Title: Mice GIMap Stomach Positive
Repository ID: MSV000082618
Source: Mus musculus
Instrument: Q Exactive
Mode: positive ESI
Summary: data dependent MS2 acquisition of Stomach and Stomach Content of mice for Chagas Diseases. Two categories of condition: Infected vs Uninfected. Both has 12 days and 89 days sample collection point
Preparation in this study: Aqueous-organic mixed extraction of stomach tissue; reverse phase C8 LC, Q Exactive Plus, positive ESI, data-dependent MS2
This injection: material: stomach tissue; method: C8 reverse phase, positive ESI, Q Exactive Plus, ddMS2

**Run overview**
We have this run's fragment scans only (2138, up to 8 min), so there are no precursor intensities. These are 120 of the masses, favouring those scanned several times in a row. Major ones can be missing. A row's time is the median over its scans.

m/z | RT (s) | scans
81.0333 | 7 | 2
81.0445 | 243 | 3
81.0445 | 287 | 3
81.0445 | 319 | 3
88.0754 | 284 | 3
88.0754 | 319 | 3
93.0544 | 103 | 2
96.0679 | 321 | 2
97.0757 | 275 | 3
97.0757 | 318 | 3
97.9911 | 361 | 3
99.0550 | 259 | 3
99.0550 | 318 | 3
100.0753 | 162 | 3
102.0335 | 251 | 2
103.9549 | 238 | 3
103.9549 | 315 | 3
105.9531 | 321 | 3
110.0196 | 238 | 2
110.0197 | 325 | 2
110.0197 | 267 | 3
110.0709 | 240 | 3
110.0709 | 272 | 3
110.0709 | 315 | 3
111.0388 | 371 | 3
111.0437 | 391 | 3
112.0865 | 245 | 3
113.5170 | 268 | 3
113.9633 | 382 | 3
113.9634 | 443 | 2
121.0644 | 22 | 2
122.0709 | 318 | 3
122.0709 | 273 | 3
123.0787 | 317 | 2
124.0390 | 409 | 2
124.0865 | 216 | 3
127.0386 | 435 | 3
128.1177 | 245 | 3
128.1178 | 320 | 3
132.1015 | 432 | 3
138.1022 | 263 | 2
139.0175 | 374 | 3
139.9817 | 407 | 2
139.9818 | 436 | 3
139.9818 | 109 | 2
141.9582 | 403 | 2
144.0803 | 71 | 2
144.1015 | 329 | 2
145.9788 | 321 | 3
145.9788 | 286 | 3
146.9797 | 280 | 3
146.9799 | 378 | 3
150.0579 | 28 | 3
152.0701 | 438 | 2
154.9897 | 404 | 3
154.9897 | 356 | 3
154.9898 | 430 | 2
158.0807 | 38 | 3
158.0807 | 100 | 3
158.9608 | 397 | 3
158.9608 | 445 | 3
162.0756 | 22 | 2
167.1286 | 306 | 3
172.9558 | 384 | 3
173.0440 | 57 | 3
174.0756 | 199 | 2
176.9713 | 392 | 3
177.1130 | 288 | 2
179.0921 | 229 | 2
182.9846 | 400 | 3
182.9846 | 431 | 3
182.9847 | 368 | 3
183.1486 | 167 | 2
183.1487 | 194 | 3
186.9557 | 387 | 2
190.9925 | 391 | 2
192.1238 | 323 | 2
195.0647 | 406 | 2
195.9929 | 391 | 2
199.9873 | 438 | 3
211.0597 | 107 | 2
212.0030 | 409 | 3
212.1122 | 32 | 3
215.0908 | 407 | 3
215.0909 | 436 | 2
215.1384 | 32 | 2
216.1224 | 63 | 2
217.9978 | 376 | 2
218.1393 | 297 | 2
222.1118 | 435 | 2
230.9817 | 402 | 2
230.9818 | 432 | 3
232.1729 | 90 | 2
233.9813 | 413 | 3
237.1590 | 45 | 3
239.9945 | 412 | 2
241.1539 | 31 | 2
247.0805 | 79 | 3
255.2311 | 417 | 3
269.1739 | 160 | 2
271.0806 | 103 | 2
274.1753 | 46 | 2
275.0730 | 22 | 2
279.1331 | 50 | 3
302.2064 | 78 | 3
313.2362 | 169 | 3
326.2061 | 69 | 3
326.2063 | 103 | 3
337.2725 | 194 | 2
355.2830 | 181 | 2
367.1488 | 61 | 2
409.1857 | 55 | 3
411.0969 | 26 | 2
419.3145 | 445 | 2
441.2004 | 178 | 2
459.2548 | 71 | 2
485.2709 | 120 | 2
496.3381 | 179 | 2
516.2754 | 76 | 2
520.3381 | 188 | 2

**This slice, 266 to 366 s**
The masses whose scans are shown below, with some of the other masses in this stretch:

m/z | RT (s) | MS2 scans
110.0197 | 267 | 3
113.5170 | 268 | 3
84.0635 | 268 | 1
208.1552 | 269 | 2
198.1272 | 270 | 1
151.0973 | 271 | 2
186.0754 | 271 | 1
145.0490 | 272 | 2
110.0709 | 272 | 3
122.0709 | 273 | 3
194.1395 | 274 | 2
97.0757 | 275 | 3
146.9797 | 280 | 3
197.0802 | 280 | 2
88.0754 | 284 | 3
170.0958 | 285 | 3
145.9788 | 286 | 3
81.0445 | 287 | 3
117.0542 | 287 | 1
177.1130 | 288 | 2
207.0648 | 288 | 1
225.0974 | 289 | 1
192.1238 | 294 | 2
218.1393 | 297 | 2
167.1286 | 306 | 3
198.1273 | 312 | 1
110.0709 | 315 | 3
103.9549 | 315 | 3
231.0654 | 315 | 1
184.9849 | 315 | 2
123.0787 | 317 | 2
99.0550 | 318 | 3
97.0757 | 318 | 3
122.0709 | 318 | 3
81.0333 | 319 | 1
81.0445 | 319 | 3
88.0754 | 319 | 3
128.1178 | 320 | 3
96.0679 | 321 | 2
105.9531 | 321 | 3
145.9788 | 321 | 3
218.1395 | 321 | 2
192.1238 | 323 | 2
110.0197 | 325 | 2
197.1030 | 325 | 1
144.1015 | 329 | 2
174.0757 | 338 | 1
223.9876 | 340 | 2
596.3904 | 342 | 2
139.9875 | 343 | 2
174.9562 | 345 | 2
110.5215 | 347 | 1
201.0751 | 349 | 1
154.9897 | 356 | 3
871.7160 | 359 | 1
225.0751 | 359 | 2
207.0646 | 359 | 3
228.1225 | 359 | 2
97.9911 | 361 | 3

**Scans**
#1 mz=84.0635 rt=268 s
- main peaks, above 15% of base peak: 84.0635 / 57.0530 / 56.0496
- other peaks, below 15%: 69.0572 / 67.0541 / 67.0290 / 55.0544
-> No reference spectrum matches. No confident formula. Mass differences fit HCN to 57.0530.

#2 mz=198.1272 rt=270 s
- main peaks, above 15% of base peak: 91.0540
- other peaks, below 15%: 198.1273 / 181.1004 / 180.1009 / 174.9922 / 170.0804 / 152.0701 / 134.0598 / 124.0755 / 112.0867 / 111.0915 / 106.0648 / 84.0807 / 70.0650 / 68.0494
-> Best ion formula, uncertain: C14H16N+. This spectrum alone may not be enough to confirm it. (p = 0.84).
Peak formulas, by exact mass: 68.0494: C4H6N+; 70.0650: C4H8N+; 91.0540: C7H7+; 181.1004: C14H13+ (loss of NH3); 198.1273: C14H16N+ precursor

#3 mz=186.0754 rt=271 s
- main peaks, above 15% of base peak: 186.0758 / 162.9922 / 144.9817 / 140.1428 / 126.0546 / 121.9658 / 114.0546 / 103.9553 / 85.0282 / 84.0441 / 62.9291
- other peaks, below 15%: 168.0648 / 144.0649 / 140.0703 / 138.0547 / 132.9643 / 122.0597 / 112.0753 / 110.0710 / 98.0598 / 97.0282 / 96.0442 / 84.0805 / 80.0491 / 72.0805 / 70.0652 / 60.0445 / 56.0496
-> Best ion formula, uncertain: C8H12NO4+. Much of the strong signal is not assigned to this ion.

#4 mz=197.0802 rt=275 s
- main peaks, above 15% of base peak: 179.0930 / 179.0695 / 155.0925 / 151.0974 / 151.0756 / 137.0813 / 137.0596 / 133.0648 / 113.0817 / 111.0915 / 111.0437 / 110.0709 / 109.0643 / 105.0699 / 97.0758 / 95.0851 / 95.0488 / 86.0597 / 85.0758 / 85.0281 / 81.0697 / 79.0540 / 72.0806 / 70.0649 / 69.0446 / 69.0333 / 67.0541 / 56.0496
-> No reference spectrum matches. No confident formula. Mass differences fit H2O to 179.0695, CH2O2 to 151.0756, C2H4O2 to 137.0596, CH2O2 + H2O to 133.0648. Fragments with one fitting formula: 137.0596 C8H9O2+, 111.0437 C6H7O2+, 109.0643 C7H9O+, 105.0699 C8H9+, 95.0851 C7H11+, 95.0488 C6H7O+, 86.0597 C4H8NO+, 85.0758 C4H9N2+, 85.0281 C4H5O2+, 81.0697 C6H9+, 79.0540 C6H7+, 69.0446 C3H5N2+, 69.0333 C4H5O+, 67.0541 C5H7+, 56.0496 C3H6N+.

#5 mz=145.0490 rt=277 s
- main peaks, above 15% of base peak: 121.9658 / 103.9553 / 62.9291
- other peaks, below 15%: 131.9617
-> Best ion formula, uncertain: C6H9O4+. Much of the strong signal is not assigned to this ion.

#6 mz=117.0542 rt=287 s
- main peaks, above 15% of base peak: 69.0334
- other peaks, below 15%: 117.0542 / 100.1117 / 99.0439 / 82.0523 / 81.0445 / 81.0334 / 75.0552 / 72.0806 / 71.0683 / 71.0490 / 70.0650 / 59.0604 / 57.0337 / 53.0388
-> Likely formula C5H8O3 ([M+H]+, ion C5H9O3+). (p = 0.87).
Peak formulas, by exact mass: 69.0334: C4H5O+ (loss of CH4O2); 71.0490: C4H7O+ (loss of CH2O2); 99.0439: C5H7O2+ (loss of H2O); 117.0542: C5H9O3+ precursor
Candidates, with the chance of each: 0.05 3,7-dioxabicyclo[4.1.0]heptan-5-ol, OC1COCC2OC12 as [M+H]+; 0.04 2,5-Anhydro-xylitol, OCC1OCC(O)C1O as [M+H-H2O]+; 0.04 2-(hydroxymethyl)-2,3-dihydrofuran-3-ol, OCC1OC=CC1O as [M+H]+; 0.03 2,6-dioxabicyclo[3.2.0]heptan-4-ol, OC1COC2COC12 as [M+H]+; 0.84 something else

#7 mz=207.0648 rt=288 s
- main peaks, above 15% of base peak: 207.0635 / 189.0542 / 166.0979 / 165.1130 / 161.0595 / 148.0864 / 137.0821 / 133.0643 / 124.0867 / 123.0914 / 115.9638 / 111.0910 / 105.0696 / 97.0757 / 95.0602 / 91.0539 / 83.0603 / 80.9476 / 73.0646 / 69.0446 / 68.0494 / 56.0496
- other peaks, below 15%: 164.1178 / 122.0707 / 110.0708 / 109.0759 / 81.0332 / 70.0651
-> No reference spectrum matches. No confident formula. Mass differences fit H2O to 189.0542, CH2O2 to 161.0595, C2H2O3 to 133.0643. Fragments with one fitting formula: 124.0867 C6H10N3+, 110.0708 C5H8N3+, 105.0696 C8H9+, 97.0757 C5H9N2+, 95.0602 C5H7N2+, 91.0539 C7H7+, 83.0603 C4H7N2+, 81.0332 C5H5O+, 70.0651 C4H8N+, 69.0446 C3H5N2+, 68.0494 C4H6N+, 56.0496 C3H6N+.

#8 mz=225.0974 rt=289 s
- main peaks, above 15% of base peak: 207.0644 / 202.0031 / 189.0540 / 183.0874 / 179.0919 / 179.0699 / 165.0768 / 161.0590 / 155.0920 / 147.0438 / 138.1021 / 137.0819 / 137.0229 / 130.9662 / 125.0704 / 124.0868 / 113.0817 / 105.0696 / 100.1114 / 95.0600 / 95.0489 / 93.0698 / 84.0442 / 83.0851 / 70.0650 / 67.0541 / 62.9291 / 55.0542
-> Best ion formula, uncertain: C9H13N4O3+. (p = 0.69).
Peak formulas, by exact mass: 55.0542: C4H7+; 67.0541: C5H7+; 70.0650: C4H8N+; 83.0851: C6H11+; 84.0442: C4H6NO+; 93.0698: C7H9+; 95.0489: C6H7O+; 95.0600: C5H7N2+; 113.0817: C4H9N4+; 124.0868: C6H10N3+; 125.0704: C6H9N2O+; 137.0229: C7H5O3+ (loss of C2H8N4); 137.0819: C6H9N4+ (loss of C3H4O3); 138.1021: C7H12N3+ (loss of C2HNO3); 155.0920: C6H11N4O+ (loss of C3H2O2); 165.0768: C7H9N4O+ (loss of C2H4O2); 179.0919: C8H11N4O+ (loss of CH2O2); 183.0874: C7H11N4O2+ (loss of C2H2O)

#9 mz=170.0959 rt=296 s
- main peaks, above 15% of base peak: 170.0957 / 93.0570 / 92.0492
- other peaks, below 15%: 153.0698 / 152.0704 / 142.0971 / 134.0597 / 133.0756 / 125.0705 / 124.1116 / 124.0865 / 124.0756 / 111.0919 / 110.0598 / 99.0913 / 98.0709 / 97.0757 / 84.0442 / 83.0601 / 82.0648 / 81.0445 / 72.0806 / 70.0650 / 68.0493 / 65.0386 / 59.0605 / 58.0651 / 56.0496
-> Ion formula C12H12N+; adduct and structure open. A better scan would help confirm this. (p = 0.98).
Peak formulas, by exact mass: 56.0496: C3H6N+; 65.0386: C5H5+; 70.0650: C4H8N+; 92.0492: C6H6N+ (loss of C6H6); 93.0570: C6H7N+•; 153.0698: C12H9+ (loss of NH3); 170.0957: C12H12N+ precursor

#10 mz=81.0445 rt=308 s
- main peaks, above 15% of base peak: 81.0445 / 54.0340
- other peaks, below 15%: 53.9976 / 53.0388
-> Likely formula C4H4N2 ([M+H]+, ion C4H5N2+). (p = 0.91).
Peak formulas, by exact mass: 54.0340: C3H4N+ (loss of HCN); 81.0445: C4H5N2+ precursor
Candidates, with the chance of each: 0.18 Pyrimidine, c1cncnc1 as [M+H]+; 0.07 1H-imidazol-5-ylmethanol, OCc1cnc[nH]1 as [M+H-H2O]+; 0.03 Pyrazine, c1cnccn1 as [M+H]+; 0.72 something else

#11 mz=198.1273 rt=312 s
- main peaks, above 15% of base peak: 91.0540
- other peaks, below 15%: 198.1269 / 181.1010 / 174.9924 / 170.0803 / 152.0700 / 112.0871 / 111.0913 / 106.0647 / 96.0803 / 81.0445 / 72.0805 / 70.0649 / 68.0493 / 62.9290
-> Ion formula C14H16N+; adduct and structure open. (p = 1.00). Likely class: Benzene and substituted derivatives.
Peak formulas, by exact mass: 91.0540: C7H7+; 198.1269: C14H16N+ precursor

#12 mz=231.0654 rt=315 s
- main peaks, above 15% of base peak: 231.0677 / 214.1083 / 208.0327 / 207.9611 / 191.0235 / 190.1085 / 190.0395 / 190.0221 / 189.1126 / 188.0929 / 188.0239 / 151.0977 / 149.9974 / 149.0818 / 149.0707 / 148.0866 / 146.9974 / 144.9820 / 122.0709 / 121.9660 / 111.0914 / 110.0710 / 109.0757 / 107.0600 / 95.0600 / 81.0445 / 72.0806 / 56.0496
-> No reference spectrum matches. No confident formula. Fragments with one fitting formula: 151.0977 C7H11N4+, 149.0818 C7H9N4+, 148.0866 C8H10N3+, 122.0709 C6H8N3+, 111.0914 C6H11N2+, 110.0710 C5H8N3+, 109.0757 C6H9N2+, 107.0600 C6H7N2+, 95.0600 C5H7N2+, 81.0445 C4H5N2+, 72.0806 C4H10N+, 56.0496 C3H6N+.

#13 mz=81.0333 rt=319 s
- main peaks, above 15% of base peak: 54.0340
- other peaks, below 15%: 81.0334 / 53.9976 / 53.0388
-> Best ion formula, uncertain: C5H5O+. Possibly formed in the source. Much of the strong signal is not assigned to this ion.

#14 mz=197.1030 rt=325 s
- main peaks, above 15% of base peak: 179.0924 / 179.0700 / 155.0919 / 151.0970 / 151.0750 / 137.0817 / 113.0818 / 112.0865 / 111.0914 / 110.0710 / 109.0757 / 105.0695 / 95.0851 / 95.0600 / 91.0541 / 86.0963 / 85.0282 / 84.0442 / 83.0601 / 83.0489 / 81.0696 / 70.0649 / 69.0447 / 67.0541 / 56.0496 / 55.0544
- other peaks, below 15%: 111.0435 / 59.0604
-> Best ion formula, uncertain: C8H13N4O2+. (p = 0.79).
Peak formulas, by exact mass: 55.0544: C4H7+; 56.0496: C3H6N+; 59.0604: C2H7N2+; 67.0541: C5H7+; 69.0447: C3H5N2+; 70.0649: C4H8N+; 81.0696: C6H9+; 83.0489: C5H7O+; 83.0601: C4H7N2+; 84.0442: C4H6NO+; 85.0282: C4H5O2+; 86.0963: C5H12N+; 95.0600: C5H7N2+; 109.0757: C6H9N2+ (loss of C2H4N2O2); 110.0710: C5H8N3+ (loss of C3H5NO2); 111.0435: C6H7O2+ (loss of C2H6N4); 111.0914: C6H11N2+ (loss of C2H2N2O2); 112.0865: C5H10N3+ (loss of C3H3NO2); 113.0818: C4H9N4+ (loss of C4H4O2); 137.0817: C6H9N4+ (loss of C2H4O2); 151.0970: C7H11N4+ (loss of CH2O2); 155.0919: C6H11N4O+ (loss of C2H2O); 179.0924: C8H11N4O+ (loss of H2O)
Candidates for C8H12N4O2 [M+H]+, with the chance of each: 0.14 2-acetamido-3-(1H-imidazol-5-yl)propanamide, CC(=O)NC(Cc1cnc[nH]1)C(N)=O; 0.86 something else

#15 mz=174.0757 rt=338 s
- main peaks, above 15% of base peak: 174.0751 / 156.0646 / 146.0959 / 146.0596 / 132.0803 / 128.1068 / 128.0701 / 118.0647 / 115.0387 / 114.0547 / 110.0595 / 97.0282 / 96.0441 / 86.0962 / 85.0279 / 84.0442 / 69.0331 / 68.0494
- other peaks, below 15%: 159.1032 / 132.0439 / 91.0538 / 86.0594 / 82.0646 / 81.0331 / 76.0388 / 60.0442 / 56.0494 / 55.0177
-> Ion formula C7H12NO4+; adduct and structure open. (p = 1.00).
Peak formulas, by exact mass: 55.0177: C3H3O+; 56.0494: C3H6N+; 60.0442: C2H6NO+; 68.0494: C4H6N+; 69.0331: C4H5O+; 76.0388: C2H6NO2+ (loss of C5H6O2); 81.0331: C5H5O+ (loss of C2H7NO3); 82.0646: C5H8N+ (loss of C2H4O4); 84.0442: C4H6NO+ (loss of C3H6O3); 85.0279: C4H5O2+ (loss of C3H7NO2); 86.0594: C4H8NO+ (loss of C3H4O3); 86.0962: C5H12N+ (loss of C2O4); 96.0441: C5H6NO+ (loss of C2H6O3); 97.0282: C5H5O2+ (loss of C2H7NO2); 110.0595: C6H8NO+ (loss of CH2O2 + H2O); 114.0547: C5H8NO2+ (loss of C2H4O2); 115.0387: C5H7O3+ (loss of C2H5NO); 128.0701: C6H10NO2+ (loss of CH2O2); 156.0646: C7H10NO3+ (loss of H2O); 174.0751: C7H12NO4+ precursor

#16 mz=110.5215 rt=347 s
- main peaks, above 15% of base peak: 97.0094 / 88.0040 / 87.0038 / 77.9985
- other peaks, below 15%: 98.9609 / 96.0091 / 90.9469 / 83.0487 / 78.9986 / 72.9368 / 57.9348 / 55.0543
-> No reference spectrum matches. No confident formula.

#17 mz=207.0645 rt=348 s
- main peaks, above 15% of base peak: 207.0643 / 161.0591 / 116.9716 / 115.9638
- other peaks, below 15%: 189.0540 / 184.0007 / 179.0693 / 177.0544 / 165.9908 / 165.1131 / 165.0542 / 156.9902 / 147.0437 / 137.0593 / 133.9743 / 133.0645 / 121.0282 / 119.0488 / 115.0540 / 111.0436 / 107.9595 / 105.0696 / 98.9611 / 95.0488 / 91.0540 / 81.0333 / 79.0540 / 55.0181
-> Ion formula C11H11O4+; adduct and structure open. Much of the strong signal is not assigned to this ion.

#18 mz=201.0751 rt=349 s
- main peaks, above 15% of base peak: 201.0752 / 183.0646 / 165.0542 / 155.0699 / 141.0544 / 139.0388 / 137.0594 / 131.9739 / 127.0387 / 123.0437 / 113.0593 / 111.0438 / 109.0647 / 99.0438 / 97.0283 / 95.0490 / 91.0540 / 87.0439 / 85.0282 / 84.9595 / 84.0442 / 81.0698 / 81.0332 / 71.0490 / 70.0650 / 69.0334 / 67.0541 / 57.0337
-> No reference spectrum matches. No confident formula. Mass differences fit H2O to 183.0646, 2 H2O to 165.0542, C2H4O2 to 141.0544, CH2O2 + H2O to 137.0594. Fragments with one fitting formula: 155.0699 C8H11O3+, 141.0544 C7H9O3+, 139.0388 C7H7O3+, 137.0594 C8H9O2+, 127.0387 C6H7O3+, 123.0437 C7H7O2+, 113.0593 C6H9O2+, 111.0438 C6H7O2+, 109.0647 C7H9O+, 99.0438 C5H7O2+, 97.0283 C5H5O2+, 95.0490 C6H7O+, 91.0540 C7H7+, 87.0439 C4H7O2+, 85.0282 C4H5O2+, 84.0442 C4H6NO+, 81.0698 C6H9+, 81.0332 C5H5O+, 71.0490 C4H7O+, 70.0650 C4H8N+, 69.0334 C4H5O+, 67.0541 C5H7+, 57.0337 C3H5O+.

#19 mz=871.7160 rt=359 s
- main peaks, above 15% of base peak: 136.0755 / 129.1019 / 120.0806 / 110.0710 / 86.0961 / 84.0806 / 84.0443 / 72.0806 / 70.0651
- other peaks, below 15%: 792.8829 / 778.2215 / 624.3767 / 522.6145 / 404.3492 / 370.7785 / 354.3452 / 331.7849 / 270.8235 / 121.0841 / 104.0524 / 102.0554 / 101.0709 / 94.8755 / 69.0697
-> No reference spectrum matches. No confident formula. Fragments with one fitting formula: 136.0755 C8H10NO+, 129.1019 C6H13N2O+, 120.0806 C8H10N+, 110.0710 C5H8N3+, 101.0709 C4H9N2O+, 86.0961 C5H12N+, 84.0806 C5H10N+, 84.0443 C4H6NO+, 72.0806 C4H10N+, 70.0651 C4H8N+, 69.0697 C5H9+.

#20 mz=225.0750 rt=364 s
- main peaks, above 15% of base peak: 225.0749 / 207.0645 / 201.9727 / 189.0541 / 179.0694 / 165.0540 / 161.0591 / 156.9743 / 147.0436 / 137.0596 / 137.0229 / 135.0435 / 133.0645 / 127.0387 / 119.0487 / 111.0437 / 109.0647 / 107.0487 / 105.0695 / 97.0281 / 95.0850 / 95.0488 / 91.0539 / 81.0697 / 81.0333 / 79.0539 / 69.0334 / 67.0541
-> Ion formula C11H13O5+; adduct and structure open. (p = 0.99).
Peak formulas, by exact mass: 67.0541: C5H7+; 69.0334: C4H5O+; 79.0539: C6H7+; 81.0333: C5H5O+; 81.0697: C6H9+; 91.0539: C7H7+; 95.0488: C6H7O+; 95.0850: C7H11+; 97.0281: C5H5O2+; 105.0695: C8H9+; 107.0487: C7H7O+; 109.0647: C7H9O+; 111.0437: C6H7O2+; 119.0487: C8H7O+; 127.0387: C6H7O3+ (loss of C5H6O2); 133.0645: C9H9O+ (loss of C2H4O4); 135.0435: C8H7O2+ (loss of C3H6O3); 137.0229: C7H5O3+ (loss of C4H8O2); 137.0596: C8H9O2+ (loss of C3H4O3); 147.0436: C9H7O2+ (loss of C2H6O3); 161.0591: C10H9O2+ (loss of CH2O2 + H2O); 165.0540: C9H9O3+ (loss of C2H4O2); 179.0694: C10H11O3+ (loss of CH2O2); 189.0541: C11H9O3+ (loss of 2 H2O); 207.0645: C11H11O4+ (loss of H2O); 225.0749: C11H13O5+ precursor

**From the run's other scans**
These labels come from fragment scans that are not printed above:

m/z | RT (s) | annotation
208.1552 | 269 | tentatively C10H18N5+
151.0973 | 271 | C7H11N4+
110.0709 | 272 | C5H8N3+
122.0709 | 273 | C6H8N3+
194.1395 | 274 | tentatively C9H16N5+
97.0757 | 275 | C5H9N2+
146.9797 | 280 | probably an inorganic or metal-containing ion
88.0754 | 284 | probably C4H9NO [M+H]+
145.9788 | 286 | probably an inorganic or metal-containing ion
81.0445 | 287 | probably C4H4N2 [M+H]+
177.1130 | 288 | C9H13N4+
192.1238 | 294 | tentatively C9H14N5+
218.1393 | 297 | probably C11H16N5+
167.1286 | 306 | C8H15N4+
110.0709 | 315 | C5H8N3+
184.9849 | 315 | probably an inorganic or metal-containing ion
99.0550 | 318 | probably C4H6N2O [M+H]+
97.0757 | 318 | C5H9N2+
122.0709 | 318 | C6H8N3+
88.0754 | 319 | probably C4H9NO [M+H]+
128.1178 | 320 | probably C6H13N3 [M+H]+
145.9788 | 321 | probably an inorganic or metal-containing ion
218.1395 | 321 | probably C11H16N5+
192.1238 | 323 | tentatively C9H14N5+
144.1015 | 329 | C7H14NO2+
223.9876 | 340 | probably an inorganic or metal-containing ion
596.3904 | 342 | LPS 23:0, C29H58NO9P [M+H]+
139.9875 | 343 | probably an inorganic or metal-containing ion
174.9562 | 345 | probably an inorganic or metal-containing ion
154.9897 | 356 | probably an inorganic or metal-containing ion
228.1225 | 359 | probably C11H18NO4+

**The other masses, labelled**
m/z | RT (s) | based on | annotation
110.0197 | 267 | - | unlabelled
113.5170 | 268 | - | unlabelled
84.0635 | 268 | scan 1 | unlabelled
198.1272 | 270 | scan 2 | tentatively C14H16N+
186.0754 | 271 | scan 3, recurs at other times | tentatively C8H12NO4+ (the spectrum may be mixed) (perhaps background, or a peak's tail)
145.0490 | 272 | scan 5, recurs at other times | tentatively C6H9O4+ (the spectrum may be mixed) (perhaps background, or a peak's tail)
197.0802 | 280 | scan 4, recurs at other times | unlabelled (perhaps background, or a peak's tail)
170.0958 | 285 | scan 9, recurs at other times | probably C12H12N+ (perhaps background, or a peak's tail)
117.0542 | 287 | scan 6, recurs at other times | probably C5H8O3 [M+H]+ (perhaps background, or a peak's tail)
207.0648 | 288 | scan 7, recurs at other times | unlabelled (perhaps background, or a peak's tail)
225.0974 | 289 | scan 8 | tentatively C9H13N4O3+
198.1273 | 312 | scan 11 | C14H16N+
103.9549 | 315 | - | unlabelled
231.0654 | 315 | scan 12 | unlabelled
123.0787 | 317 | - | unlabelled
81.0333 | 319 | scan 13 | tentatively C5H5O+ (the spectrum may be mixed)
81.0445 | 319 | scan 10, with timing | probably [M+H-H2O]+ of the molecule that gives 99.0550 (C4H6N2O)
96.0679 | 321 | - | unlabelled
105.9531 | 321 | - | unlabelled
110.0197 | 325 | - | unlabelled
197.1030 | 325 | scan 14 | tentatively C8H13N4O2+
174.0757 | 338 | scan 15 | C7H12NO4+
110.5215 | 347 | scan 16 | unlabelled
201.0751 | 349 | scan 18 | unlabelled
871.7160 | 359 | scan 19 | unlabelled
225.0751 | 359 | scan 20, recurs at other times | C11H13O5+ (perhaps background, or a peak's tail)
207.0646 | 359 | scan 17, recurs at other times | probably C11H11O4+ (the spectrum may be mixed) (perhaps background, or a peak's tail)
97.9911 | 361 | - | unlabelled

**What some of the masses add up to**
- At 318 s, 2 masses probably come from one molecule, C4H6N2O: 99.0550 [M+H]+ and 81.0445 [M+H-H2O]+.